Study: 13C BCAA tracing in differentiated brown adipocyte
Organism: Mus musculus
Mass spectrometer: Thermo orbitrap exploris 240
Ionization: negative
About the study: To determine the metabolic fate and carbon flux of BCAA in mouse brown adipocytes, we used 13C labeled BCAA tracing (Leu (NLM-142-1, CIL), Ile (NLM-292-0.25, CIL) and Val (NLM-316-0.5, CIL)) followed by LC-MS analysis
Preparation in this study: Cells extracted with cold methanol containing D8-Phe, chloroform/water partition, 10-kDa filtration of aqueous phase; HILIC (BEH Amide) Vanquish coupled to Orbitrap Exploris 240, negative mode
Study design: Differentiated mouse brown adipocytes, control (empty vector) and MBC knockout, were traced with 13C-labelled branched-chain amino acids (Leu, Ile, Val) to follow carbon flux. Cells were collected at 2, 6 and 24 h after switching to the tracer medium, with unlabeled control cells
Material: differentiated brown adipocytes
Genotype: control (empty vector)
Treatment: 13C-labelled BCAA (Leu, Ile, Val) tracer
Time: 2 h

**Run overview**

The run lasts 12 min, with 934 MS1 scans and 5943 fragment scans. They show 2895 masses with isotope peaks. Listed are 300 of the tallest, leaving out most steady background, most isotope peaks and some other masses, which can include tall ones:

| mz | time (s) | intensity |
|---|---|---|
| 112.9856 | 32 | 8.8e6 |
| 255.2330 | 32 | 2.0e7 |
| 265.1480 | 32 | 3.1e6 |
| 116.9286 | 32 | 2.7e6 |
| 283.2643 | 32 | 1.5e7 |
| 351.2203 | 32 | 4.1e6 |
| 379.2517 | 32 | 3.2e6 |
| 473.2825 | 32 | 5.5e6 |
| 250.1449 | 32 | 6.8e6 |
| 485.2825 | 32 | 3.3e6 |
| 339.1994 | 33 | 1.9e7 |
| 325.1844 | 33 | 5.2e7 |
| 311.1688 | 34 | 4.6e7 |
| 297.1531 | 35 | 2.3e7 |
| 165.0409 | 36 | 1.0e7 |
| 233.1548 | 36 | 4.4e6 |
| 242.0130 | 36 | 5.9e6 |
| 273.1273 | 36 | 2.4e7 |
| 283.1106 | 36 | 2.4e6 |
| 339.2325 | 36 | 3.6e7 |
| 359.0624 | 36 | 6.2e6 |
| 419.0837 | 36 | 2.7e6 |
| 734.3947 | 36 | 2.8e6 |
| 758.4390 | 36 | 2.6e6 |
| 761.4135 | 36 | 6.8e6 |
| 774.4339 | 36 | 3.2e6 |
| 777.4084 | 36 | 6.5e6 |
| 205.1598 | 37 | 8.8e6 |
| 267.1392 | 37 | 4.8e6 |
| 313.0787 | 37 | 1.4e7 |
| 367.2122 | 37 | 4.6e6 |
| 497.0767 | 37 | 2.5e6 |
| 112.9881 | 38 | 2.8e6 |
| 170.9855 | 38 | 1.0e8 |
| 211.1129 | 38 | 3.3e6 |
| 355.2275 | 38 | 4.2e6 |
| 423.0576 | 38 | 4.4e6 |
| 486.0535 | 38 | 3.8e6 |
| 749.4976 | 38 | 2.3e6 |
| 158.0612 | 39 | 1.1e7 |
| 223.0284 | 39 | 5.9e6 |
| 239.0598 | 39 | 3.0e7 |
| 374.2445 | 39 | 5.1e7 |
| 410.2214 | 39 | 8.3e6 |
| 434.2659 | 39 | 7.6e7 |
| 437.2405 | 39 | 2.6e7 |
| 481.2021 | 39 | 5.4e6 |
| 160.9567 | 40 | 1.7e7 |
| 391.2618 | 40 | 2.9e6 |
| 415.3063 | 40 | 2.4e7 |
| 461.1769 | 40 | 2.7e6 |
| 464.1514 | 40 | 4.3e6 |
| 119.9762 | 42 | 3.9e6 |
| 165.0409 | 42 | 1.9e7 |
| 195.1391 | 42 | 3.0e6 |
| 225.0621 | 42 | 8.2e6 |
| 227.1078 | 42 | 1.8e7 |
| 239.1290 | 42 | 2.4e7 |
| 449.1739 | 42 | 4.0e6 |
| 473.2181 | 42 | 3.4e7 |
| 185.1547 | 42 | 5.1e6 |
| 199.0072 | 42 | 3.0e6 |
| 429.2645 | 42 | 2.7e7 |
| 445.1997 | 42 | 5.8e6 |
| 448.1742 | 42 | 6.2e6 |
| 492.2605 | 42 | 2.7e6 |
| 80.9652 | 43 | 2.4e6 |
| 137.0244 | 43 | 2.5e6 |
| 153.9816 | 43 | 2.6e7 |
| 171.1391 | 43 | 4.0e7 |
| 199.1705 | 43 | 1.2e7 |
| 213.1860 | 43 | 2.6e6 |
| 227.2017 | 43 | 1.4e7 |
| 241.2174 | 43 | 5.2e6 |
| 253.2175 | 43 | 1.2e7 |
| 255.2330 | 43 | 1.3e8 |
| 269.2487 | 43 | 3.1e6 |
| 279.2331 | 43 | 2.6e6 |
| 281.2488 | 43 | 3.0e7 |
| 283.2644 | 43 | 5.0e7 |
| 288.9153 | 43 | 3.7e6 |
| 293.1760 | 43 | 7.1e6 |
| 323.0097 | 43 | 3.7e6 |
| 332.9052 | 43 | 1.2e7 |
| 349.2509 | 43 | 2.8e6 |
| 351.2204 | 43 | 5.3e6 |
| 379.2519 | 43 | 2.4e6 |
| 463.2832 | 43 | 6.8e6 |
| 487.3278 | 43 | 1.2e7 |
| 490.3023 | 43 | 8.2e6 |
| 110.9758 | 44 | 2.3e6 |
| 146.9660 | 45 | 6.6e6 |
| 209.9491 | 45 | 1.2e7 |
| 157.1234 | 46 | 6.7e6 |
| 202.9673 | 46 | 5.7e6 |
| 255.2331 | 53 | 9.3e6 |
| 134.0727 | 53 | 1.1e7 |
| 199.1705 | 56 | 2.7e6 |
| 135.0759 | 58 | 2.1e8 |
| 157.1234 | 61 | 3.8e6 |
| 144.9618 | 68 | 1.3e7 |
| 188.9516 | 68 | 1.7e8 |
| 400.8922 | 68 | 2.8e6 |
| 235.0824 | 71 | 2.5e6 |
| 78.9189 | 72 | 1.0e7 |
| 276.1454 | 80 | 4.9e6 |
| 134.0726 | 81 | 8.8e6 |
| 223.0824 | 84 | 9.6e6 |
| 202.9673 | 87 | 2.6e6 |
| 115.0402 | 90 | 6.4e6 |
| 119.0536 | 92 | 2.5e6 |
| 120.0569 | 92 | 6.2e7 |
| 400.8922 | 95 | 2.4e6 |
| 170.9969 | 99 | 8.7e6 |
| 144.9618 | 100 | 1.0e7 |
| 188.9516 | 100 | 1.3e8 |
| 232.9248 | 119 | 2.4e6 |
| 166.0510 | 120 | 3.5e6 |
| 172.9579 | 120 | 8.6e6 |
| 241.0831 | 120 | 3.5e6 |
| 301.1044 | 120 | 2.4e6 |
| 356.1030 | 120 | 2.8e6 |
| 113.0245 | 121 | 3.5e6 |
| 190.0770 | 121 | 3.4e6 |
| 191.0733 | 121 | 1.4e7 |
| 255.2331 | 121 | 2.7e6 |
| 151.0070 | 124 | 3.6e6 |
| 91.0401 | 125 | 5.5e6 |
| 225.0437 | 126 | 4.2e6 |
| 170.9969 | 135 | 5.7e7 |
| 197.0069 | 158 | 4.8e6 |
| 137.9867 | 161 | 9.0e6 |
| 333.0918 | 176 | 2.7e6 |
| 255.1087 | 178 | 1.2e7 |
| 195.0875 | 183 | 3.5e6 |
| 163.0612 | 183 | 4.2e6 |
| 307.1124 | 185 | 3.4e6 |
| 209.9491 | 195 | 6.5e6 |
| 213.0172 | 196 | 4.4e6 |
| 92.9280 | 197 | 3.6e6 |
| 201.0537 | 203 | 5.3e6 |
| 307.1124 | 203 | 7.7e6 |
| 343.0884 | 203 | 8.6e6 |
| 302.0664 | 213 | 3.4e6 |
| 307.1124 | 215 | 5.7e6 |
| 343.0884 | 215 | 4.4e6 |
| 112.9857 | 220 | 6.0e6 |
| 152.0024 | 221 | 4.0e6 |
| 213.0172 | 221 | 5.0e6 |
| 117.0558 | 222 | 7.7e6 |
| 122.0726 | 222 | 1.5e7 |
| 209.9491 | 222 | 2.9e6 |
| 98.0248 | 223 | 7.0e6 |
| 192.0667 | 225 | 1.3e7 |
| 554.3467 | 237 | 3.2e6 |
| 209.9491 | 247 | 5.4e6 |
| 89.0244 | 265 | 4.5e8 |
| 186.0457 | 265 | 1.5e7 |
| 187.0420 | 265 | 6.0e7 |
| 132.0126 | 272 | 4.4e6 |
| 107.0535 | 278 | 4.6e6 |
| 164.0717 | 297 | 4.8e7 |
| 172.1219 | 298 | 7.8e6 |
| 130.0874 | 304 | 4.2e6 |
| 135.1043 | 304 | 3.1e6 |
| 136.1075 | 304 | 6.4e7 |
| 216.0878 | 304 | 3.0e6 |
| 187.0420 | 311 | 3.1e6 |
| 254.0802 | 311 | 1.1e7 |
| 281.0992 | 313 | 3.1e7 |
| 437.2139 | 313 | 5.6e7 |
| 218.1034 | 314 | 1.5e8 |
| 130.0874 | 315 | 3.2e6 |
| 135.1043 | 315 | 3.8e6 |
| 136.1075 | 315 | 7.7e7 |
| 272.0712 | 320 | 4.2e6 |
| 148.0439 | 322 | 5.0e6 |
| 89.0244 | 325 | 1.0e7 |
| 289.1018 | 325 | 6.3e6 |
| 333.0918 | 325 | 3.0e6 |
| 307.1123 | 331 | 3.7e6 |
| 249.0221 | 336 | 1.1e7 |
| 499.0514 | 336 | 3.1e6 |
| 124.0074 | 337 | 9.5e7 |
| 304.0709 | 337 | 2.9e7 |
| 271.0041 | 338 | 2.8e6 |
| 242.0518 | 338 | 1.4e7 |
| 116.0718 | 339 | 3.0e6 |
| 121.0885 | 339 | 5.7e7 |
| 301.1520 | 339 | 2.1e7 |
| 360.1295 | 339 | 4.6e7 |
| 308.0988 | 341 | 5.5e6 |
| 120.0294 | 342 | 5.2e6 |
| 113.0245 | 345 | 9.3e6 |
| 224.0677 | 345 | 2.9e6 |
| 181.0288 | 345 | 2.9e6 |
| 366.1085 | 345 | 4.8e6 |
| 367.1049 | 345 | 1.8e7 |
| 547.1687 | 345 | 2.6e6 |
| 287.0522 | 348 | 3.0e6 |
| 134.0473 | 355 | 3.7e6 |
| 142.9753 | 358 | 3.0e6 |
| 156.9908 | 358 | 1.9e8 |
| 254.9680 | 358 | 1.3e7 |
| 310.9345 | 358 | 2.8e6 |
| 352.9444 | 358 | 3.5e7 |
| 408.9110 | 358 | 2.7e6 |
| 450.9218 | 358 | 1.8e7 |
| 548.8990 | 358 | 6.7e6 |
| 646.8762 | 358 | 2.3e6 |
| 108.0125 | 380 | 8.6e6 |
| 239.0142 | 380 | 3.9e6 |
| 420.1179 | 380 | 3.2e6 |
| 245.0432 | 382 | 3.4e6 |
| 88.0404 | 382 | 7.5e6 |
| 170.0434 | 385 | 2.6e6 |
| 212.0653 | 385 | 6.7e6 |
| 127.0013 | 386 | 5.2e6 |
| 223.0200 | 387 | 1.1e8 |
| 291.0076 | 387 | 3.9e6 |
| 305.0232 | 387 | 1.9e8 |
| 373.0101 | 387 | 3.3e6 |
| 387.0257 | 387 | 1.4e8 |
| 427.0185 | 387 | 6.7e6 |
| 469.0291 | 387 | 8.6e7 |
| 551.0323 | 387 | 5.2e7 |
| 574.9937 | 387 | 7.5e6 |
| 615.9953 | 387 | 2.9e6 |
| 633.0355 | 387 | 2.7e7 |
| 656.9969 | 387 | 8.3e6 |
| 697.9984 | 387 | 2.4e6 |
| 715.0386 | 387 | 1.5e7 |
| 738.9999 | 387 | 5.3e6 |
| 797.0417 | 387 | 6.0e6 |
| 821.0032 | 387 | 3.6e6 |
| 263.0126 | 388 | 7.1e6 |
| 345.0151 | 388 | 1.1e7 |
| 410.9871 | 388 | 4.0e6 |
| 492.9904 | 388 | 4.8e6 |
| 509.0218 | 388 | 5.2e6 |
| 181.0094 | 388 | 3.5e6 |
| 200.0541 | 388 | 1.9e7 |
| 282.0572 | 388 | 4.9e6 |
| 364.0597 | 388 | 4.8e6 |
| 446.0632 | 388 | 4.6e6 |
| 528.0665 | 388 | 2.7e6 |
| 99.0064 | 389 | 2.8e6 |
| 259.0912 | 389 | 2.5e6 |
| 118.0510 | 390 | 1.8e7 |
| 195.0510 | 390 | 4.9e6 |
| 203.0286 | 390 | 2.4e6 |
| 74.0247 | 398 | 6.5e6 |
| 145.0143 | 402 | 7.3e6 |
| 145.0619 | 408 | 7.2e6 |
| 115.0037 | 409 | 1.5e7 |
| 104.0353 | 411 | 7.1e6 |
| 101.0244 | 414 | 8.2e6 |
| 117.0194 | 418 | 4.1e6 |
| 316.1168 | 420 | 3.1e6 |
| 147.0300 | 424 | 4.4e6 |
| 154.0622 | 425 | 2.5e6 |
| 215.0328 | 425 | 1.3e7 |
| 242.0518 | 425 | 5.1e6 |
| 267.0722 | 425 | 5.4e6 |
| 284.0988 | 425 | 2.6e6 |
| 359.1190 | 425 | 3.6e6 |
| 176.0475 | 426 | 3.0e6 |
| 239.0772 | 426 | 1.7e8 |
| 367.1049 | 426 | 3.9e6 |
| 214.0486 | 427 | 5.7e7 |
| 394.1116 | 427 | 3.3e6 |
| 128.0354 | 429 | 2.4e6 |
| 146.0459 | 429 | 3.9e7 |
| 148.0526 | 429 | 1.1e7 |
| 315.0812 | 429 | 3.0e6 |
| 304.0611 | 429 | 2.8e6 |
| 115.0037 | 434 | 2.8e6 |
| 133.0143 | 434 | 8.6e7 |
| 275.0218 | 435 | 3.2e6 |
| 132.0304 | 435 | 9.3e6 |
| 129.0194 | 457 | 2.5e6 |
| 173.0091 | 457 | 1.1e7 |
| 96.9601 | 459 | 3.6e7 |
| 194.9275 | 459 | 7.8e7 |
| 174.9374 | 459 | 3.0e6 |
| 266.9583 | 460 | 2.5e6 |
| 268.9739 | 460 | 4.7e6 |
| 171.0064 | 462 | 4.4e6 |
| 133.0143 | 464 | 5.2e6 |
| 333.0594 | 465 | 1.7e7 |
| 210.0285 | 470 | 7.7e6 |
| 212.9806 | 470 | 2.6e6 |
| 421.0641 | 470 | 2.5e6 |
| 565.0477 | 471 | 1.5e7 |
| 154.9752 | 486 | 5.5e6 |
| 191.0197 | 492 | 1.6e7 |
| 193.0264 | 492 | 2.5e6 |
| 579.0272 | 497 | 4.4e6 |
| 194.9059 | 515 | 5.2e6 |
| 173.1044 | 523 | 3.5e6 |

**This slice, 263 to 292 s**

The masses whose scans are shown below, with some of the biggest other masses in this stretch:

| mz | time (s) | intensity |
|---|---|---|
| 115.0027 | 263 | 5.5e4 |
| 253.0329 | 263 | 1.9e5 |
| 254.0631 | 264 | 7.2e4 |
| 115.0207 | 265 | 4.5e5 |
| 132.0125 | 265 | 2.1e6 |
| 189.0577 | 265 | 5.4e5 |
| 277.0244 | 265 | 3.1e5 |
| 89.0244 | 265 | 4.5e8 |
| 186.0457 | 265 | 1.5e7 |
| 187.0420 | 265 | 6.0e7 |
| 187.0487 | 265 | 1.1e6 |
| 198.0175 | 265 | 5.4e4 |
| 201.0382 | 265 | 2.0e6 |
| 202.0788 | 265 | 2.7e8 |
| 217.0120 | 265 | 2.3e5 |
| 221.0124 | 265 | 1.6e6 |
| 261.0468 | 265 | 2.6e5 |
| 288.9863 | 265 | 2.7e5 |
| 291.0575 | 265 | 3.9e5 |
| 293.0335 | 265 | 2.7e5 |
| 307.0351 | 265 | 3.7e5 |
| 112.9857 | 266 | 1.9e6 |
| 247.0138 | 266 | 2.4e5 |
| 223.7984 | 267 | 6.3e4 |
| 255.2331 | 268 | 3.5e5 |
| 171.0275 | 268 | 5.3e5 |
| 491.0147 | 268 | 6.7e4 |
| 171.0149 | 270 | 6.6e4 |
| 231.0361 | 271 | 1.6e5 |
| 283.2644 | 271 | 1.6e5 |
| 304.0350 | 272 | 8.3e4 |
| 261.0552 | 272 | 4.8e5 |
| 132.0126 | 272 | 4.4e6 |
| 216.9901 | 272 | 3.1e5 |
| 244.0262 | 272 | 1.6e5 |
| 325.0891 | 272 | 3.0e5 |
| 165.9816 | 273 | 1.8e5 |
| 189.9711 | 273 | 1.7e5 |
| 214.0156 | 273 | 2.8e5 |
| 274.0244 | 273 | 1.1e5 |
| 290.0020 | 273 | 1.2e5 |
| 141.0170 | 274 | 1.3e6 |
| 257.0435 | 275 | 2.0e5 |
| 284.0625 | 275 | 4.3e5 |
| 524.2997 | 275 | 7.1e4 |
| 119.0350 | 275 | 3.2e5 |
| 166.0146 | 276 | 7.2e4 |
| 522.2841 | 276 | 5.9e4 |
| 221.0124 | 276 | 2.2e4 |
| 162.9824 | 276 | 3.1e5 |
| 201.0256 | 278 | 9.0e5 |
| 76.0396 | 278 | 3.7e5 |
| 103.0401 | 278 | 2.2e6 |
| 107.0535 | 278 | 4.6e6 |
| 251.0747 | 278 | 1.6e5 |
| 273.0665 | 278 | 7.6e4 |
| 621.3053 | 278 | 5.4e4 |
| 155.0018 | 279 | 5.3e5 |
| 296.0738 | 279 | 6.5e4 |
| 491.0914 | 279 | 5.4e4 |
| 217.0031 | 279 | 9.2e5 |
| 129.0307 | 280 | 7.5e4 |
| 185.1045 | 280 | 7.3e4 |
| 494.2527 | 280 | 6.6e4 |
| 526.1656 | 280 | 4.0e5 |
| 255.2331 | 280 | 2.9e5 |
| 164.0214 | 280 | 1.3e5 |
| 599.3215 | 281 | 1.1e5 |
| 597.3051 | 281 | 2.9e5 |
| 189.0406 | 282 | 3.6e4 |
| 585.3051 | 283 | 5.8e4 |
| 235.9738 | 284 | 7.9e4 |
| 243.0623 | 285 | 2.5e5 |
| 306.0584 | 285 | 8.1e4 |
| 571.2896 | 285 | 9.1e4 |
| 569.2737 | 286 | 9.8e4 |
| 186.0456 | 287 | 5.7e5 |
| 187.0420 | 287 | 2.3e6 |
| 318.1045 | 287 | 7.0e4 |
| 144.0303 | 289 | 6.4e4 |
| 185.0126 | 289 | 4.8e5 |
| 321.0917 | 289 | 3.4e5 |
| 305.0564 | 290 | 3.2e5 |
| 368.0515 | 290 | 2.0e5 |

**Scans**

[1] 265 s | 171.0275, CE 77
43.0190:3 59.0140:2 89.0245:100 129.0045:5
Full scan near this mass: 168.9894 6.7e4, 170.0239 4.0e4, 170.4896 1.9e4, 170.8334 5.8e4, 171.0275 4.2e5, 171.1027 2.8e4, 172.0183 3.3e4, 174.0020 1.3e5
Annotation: Ion C5H8NaO5-, likely [M-H+HCOONa]- of C4H8O3; structure open. Another ion of the same compound would help confirm this.
Peak formulas, by exact mass:
  89.0245 C3H5O3- (loss of C2H3NaO2)

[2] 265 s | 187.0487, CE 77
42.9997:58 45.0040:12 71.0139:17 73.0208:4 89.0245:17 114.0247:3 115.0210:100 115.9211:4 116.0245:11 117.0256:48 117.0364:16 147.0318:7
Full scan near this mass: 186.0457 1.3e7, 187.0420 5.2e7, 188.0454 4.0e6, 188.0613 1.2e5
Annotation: Small ions: 71.0139 C3H3O2-. The spectrum may be mixed.

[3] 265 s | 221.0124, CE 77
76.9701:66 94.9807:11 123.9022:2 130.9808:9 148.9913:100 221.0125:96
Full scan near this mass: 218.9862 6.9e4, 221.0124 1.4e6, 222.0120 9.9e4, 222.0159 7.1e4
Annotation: Formula only (level 4): C7H10O6S, [M-H]-.
Peak formulas, by exact mass:
  221.0125 C7H9O6S- precursor
  148.9913 C4H5O4S- (loss of C3H4O2)
  130.9808 C4H3O3S- (loss of C3H6O3)
  94.9807 CH3O3S-
  76.9701 CHO2S-

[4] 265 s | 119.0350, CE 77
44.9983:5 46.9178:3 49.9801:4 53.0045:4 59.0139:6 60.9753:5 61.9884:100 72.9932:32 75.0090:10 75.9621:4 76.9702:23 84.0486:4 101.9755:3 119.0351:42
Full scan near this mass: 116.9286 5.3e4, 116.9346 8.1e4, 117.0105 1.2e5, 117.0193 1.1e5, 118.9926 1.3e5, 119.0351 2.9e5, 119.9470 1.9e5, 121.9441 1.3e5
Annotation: Ion formula C4H7O4-; adduct and structure open.

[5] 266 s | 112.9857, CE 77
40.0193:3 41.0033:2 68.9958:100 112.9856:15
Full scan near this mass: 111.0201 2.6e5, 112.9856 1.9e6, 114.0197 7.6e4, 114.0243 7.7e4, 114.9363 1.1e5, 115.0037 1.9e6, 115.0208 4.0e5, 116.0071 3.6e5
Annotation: [M-H]- of C2HF3O2, probably Trifluoroacetic acid, O=C(O)C(F)(F)F. Class: Carboxylic acids and derivatives.
Peak formulas, by exact mass:
  112.9856 C2F3O2- precursor
  68.9958 CF3- (loss of CO2)
Structure candidates for C2HF3O2 [M-H]-, most likely first:
  Trifluoroacetic acid, O=C(O)C(F)(F)F (0.82)
  not listed (0.18)

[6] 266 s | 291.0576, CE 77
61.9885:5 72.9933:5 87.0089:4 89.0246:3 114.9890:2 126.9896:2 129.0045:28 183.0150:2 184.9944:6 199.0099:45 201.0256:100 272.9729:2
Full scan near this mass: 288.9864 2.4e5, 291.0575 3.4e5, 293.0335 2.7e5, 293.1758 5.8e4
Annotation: Tentative formulas, best first: C11H16ClN2O3S- 0.11. Losses from the precursor: C6H10O5 to 129.0045.

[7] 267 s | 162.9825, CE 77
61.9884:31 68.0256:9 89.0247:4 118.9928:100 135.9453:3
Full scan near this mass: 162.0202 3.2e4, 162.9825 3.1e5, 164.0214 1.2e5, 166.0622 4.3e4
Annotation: Tentative composition C3F5O2-.
Peak formulas, by exact mass:
  118.9928 C2F5- (loss of CO2)

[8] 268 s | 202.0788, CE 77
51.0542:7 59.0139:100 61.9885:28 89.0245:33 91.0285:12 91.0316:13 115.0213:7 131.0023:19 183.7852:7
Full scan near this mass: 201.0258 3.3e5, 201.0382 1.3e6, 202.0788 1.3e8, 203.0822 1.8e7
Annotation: Unassigned.

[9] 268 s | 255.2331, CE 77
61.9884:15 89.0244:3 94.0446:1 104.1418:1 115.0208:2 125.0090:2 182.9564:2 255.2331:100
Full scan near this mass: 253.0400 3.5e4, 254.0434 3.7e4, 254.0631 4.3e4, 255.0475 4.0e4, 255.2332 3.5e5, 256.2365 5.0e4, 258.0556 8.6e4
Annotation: Tentative composition C16H31O2-.

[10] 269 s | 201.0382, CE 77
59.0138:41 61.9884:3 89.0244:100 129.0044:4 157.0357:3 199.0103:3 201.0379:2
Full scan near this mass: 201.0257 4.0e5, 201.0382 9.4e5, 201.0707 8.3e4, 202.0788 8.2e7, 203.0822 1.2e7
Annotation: Ion C6H10NaO6-, likely [M+Na-2H]- of C6H12O6; structure open. Another ion of the same compound would help confirm this.
Peak formulas, by exact mass:
  201.0379 C6H10NaO6- precursor
  89.0244 C3H5O3-
  59.0138 C2H3O2-

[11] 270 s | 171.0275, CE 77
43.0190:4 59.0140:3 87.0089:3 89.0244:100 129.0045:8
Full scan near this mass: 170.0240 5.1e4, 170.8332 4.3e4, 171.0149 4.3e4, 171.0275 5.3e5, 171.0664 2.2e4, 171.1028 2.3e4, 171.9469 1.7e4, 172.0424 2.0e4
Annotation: Ion C5H8NaO5-, likely [M-H+HCOONa]- of C4H8O3; structure open. Another ion of the same compound would help confirm this.
Peak formulas, by exact mass:
  89.0244 C3H5O3- (loss of C2H3NaO2)
  43.0190 C2H3O-

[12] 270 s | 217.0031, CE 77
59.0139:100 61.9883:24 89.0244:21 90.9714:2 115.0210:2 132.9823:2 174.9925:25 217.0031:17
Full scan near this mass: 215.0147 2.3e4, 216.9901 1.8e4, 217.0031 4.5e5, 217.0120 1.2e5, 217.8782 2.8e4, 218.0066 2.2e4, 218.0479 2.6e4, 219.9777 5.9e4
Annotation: Tentative formulas, best first: C4H11O6P2- 0.13. Losses from the precursor: C2H2O to 174.9925. Small ions: 89.0244 C3H5O3-, 59.0139 C2H3O2-.

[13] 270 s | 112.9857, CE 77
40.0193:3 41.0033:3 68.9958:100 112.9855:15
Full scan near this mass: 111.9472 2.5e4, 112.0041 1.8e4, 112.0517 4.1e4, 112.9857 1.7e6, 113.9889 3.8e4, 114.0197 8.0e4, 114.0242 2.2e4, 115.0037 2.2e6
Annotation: [M-H]- of C2HF3O2, probably Trifluoroacetic acid, O=C(O)C(F)(F)F. Class: Carboxylic acids and derivatives.
Peak formulas, by exact mass:
  112.9855 C2F3O2- precursor
  68.9958 CF3- (loss of CO2)
Structure candidates for C2HF3O2 [M-H]-, most likely first:
  Trifluoroacetic acid, O=C(O)C(F)(F)F (0.82)
  not listed (0.18)

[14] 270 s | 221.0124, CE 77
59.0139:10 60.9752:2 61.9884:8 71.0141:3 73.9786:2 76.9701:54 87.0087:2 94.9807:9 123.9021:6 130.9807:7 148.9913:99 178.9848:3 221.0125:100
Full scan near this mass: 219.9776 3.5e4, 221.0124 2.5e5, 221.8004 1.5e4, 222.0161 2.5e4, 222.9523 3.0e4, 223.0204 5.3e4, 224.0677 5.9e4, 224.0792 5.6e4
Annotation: Tentative formulas, best first: C7H9O6S- 0.90. If right, neutral C7H10O6S, [M-H]-. If C7H9O6S-: assigned ions: 148.9913 C4H5O4S-, 130.9807 C4H3O3S-, 94.9807 CH3O3S-, 76.9701 CHO2S-, 59.0139 C2H3O2-.

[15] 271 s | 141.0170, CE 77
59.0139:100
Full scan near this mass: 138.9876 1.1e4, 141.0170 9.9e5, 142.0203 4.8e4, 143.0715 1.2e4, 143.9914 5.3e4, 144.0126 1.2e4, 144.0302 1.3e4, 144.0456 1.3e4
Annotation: Ion C4H6NaO4-, likely [M+Na-2H]- of C4H8O4; structure open. Another ion of the same compound would help confirm this.
Peak formulas, by exact mass:
  59.0139 C2H3O2- (loss of C2H3NaO2)

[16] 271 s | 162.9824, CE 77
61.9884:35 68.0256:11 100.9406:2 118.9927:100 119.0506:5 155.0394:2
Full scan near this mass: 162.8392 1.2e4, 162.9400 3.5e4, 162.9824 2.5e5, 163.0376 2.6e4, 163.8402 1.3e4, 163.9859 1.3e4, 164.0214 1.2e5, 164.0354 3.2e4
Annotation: Tentative composition C3F5O2-.
Peak formulas, by exact mass:
  118.9927 C2F5- (loss of CO2)

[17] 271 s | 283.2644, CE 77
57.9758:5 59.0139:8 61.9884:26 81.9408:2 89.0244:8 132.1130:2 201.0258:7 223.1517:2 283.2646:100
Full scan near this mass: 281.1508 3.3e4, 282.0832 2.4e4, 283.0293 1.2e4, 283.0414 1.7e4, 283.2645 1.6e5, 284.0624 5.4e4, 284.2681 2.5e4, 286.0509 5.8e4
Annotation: Ion formula C18H35O2-; adduct and structure open.

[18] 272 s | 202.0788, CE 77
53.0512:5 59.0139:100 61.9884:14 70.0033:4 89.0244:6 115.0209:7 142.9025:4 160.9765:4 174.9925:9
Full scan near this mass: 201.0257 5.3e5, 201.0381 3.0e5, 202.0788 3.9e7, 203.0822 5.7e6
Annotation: Unknown.

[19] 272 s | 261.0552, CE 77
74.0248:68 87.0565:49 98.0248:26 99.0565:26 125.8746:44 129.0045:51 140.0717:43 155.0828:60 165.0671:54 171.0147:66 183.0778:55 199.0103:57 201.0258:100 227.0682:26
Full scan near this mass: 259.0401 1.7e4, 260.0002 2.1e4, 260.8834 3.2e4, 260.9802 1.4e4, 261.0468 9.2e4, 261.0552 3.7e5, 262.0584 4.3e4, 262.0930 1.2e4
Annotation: Ion formula C9H13N2O5S-; adduct and structure open. Class: Carboxylic acids and derivatives.
Peak formulas, by exact mass:
  227.0682 C9H11N2O5- (loss of H2S)
  183.0778 C8H11N2O3- (loss of CH2O2S)
  165.0671 C8H9N2O2- (loss of CH4O3S)
  155.0828 C7H11N2O2-
  140.0717 C7H10NO2-
  99.0565 C4H7N2O-
  98.0248 C4H4NO2-
  87.0565 C3H7N2O-
  74.0248 C2H4NO2-

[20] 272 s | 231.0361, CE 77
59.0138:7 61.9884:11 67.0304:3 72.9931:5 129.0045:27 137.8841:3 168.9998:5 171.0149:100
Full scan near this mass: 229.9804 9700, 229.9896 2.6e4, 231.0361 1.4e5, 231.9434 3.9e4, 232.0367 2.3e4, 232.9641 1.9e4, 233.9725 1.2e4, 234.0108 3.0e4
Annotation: Losses from the precursor: C2H4O2 to 171.0149.

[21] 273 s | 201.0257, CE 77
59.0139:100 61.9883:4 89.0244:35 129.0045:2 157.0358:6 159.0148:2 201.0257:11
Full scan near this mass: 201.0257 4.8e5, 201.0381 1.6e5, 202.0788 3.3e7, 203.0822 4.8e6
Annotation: Tentative formulas, best first: C5H13O4S2- 0.33.

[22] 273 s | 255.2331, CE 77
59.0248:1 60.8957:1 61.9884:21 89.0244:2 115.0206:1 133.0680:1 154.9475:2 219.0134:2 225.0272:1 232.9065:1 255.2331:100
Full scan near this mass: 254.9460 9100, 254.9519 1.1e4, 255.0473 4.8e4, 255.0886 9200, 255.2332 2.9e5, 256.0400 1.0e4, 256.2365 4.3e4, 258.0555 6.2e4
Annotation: Tentative composition C16H31O2-.

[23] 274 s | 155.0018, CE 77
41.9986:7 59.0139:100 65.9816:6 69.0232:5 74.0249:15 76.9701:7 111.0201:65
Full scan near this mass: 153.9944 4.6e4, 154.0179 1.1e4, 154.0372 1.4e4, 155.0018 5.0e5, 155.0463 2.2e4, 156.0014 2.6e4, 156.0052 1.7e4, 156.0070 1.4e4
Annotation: Tentative composition C3H7O5S-. This scan alone may not settle the call.
Peak formulas, by exact mass:
  76.9701 CHO2S- (loss of C2H6O3)
  59.0139 C2H3O2- (loss of CH4O3S)

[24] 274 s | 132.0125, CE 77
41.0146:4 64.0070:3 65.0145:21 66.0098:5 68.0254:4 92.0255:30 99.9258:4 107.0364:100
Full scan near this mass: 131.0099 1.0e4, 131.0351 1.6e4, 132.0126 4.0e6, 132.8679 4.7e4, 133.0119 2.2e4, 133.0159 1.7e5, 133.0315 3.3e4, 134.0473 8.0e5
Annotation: Unknown.

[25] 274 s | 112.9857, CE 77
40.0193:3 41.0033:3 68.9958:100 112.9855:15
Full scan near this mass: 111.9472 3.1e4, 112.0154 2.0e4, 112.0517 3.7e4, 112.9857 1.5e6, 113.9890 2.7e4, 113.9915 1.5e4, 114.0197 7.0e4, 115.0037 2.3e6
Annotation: [M-H]- of C2HF3O2, probably Trifluoroacetic acid, O=C(O)C(F)(F)F. Class: Carboxylic acids and derivatives.
Peak formulas, by exact mass:
  112.9855 C2F3O2- precursor
  68.9958 CF3- (loss of CO2)
Structure candidates for C2HF3O2 [M-H]-, most likely first:
  Trifluoroacetic acid, O=C(O)C(F)(F)F (0.82)
  not listed (0.18)

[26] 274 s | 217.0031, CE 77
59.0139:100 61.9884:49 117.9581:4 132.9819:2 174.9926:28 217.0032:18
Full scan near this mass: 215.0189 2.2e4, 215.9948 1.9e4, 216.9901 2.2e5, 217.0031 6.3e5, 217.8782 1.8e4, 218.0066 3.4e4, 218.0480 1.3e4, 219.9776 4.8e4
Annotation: Losses from the precursor: C2H2O to 174.9926. Small ions: 59.0139 C2H3O2-.

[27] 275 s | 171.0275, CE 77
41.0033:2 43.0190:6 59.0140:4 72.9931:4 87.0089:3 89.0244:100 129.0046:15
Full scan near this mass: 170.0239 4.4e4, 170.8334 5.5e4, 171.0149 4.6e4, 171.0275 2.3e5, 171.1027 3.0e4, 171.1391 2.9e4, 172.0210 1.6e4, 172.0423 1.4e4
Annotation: Ion C5H8NaO5-, likely [M-H+HCOONa]- of C4H8O3; structure open. Another ion of the same compound would help confirm this.
Peak formulas, by exact mass:
  89.0244 C3H5O3- (loss of C2H3NaO2)
  59.0140 C2H3O2-
  43.0190 C2H3O-

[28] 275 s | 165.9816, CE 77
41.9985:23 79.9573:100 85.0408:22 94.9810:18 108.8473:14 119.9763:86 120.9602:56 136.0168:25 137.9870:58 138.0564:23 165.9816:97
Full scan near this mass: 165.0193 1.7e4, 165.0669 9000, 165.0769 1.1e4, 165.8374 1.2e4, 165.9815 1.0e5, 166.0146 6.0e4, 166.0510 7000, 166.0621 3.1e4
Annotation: Tentative composition C3H4NO5S-. The spectrum may be mixed.
Peak formulas, by exact mass:
  165.9816 C3H4NO5S- precursor
  137.9870 C2H4NO4S- (loss of CO)
  120.9602 C2HO4S- (loss of CH3NO)
  119.9763 C2H2NO3S- (loss of CH2O2)
  94.9810 CH3O3S- (loss of C2HNO2)
  41.9985 CNO-

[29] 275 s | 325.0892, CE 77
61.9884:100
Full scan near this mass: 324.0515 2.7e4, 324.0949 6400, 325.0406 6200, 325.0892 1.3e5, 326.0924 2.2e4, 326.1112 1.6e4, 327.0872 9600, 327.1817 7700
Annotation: Tentative formulas, best first: C10H17N2O10- 0.66.

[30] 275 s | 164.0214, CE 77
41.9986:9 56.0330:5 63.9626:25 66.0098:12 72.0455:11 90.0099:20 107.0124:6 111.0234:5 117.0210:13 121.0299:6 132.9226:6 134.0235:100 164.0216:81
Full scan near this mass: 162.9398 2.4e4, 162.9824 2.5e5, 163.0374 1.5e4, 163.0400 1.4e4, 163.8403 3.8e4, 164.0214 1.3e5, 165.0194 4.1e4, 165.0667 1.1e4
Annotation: Ion formula C5H2N5O2-; adduct and structure open.

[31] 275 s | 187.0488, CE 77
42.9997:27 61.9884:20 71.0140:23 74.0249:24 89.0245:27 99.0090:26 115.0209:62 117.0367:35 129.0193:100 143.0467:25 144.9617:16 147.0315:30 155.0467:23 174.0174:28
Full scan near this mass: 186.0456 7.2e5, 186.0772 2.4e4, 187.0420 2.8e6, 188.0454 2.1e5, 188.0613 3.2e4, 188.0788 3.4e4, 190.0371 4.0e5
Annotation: Small ions: 143.0467 C5H7N2O3-, 129.0193 C5H5O4-, 74.0249 C2H4NO2-, 71.0140 C3H3O2-. The spectrum may be mixed.

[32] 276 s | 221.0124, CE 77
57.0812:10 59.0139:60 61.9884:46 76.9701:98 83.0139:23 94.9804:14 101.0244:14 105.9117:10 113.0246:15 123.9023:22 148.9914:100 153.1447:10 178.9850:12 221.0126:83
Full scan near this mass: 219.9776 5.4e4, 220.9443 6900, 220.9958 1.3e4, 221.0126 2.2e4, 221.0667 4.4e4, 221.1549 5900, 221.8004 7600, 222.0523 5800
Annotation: Tentative formulas, best first: C7H9O6S- 0.80. If C7H9O6S-: fragment formulas: 148.9914 C4H5O4S-, 113.0246 C5H5O3-, 101.0244 C4H5O3-, 94.9804 CH3O3S-, 83.0139 C4H3O2-, 76.9701 CHO2S-, 59.0139 C2H3O2-. The spectrum may be mixed.

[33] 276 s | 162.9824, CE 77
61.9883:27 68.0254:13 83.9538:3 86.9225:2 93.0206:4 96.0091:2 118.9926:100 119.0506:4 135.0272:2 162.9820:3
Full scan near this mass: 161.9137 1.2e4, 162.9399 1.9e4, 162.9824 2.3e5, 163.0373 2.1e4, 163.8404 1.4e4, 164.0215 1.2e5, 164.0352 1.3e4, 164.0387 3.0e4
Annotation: Tentative composition C3F5O2-.
Peak formulas, by exact mass:
  162.9820 C3F5O2- precursor
  118.9926 C2F5- (loss of CO2)

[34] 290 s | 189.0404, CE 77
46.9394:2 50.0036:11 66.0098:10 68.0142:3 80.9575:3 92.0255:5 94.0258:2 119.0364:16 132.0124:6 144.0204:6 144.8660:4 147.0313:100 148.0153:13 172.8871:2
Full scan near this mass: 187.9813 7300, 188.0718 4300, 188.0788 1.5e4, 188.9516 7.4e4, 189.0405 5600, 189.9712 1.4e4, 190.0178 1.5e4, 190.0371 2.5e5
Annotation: Tentative composition C7H9O6-. The spectrum may be mixed.

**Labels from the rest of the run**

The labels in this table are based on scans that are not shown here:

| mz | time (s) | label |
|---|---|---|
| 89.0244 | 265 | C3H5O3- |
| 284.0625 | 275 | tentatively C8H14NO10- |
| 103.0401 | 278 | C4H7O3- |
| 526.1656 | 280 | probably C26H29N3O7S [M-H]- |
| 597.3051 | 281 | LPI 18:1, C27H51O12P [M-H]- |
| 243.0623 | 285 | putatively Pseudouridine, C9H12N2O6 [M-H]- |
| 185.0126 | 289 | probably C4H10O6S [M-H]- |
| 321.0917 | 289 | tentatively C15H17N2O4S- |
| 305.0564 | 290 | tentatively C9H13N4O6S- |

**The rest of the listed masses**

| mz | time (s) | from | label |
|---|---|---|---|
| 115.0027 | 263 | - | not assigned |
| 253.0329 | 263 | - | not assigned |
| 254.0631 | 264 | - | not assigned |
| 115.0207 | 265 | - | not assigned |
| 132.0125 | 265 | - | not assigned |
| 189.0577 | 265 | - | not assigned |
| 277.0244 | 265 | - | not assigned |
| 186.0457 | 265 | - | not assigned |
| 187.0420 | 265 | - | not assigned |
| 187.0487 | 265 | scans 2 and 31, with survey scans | probably an isotope peak of 186.0457 |
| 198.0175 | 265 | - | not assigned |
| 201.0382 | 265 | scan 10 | probably C6H12O6 [M+Na-2H]- |
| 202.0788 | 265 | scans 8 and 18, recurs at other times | not assigned (perhaps background, or a peak's tail) |
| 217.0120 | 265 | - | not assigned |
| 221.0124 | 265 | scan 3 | probably C7H10O6S [M-H]- |
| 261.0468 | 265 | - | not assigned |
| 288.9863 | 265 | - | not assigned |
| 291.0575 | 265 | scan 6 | not assigned |
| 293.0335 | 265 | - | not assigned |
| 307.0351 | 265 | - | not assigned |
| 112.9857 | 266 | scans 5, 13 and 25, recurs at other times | likely Trifluoroacetic acid, C2HF3O2 [M-H]-, usually a lab contaminant (perhaps background, or a peak's tail) |
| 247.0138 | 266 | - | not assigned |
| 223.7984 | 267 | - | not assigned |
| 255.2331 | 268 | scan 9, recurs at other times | tentatively C16H31O2- (perhaps background, or a peak's tail) |
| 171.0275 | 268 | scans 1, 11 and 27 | probably C4H8O3 [M-H+HCOONa]- |
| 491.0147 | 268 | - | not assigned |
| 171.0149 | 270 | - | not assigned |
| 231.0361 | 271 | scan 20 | not assigned |
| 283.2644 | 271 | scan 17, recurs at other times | probably C18H35O2- (perhaps background, or a peak's tail) |
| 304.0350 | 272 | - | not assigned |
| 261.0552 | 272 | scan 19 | C9H13N2O5S- |
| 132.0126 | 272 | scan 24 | not assigned |
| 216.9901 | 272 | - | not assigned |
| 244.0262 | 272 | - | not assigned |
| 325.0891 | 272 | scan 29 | not assigned |
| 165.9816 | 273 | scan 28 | tentatively C3H4NO5S- (the spectrum may be mixed) |
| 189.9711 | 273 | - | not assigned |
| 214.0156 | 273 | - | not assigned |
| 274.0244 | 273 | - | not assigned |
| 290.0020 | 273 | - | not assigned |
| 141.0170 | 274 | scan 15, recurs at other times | probably C4H8O4 [M+Na-2H]- (perhaps background, or a peak's tail) |
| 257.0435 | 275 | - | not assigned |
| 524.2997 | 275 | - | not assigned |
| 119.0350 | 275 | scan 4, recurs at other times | probably C4H7O4- (perhaps background, or a peak's tail) |
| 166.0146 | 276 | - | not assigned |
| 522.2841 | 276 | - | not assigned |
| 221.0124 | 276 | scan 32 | not assigned |
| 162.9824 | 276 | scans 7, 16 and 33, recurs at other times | tentatively C3F5O2- (perhaps background, or a peak's tail) |
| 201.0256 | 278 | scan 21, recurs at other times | not assigned (perhaps background, or a peak's tail) |
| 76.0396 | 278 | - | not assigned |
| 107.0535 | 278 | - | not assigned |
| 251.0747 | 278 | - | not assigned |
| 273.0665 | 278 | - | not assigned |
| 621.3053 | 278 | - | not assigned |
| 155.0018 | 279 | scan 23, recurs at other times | tentatively C3H7O5S- (perhaps background, or a peak's tail) |
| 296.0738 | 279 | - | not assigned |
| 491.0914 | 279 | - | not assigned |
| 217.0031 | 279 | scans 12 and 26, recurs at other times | not assigned (perhaps background, or a peak's tail) |
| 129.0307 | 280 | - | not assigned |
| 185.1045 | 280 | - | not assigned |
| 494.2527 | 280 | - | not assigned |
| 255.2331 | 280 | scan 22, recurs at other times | tentatively C16H31O2- (perhaps background, or a peak's tail) |
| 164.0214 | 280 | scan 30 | probably C5H2N5O2- |
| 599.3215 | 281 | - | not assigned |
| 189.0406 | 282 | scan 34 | tentatively C7H9O6- (the spectrum may be mixed) |
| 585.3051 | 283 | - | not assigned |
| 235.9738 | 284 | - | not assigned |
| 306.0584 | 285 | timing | probably [M+NO3]- of the molecule that gives 243.0623 (putatively Pseudouridine) |
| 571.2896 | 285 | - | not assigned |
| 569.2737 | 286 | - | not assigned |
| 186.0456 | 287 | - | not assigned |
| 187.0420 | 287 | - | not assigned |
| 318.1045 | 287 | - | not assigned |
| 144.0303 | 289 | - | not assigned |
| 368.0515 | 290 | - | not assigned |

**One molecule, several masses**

- At 285 s, 2 masses probably come from one molecule, putatively Pseudouridine (C9H12N2O6): 243.0623 [M-H]- and 306.0584 [M+NO3]-.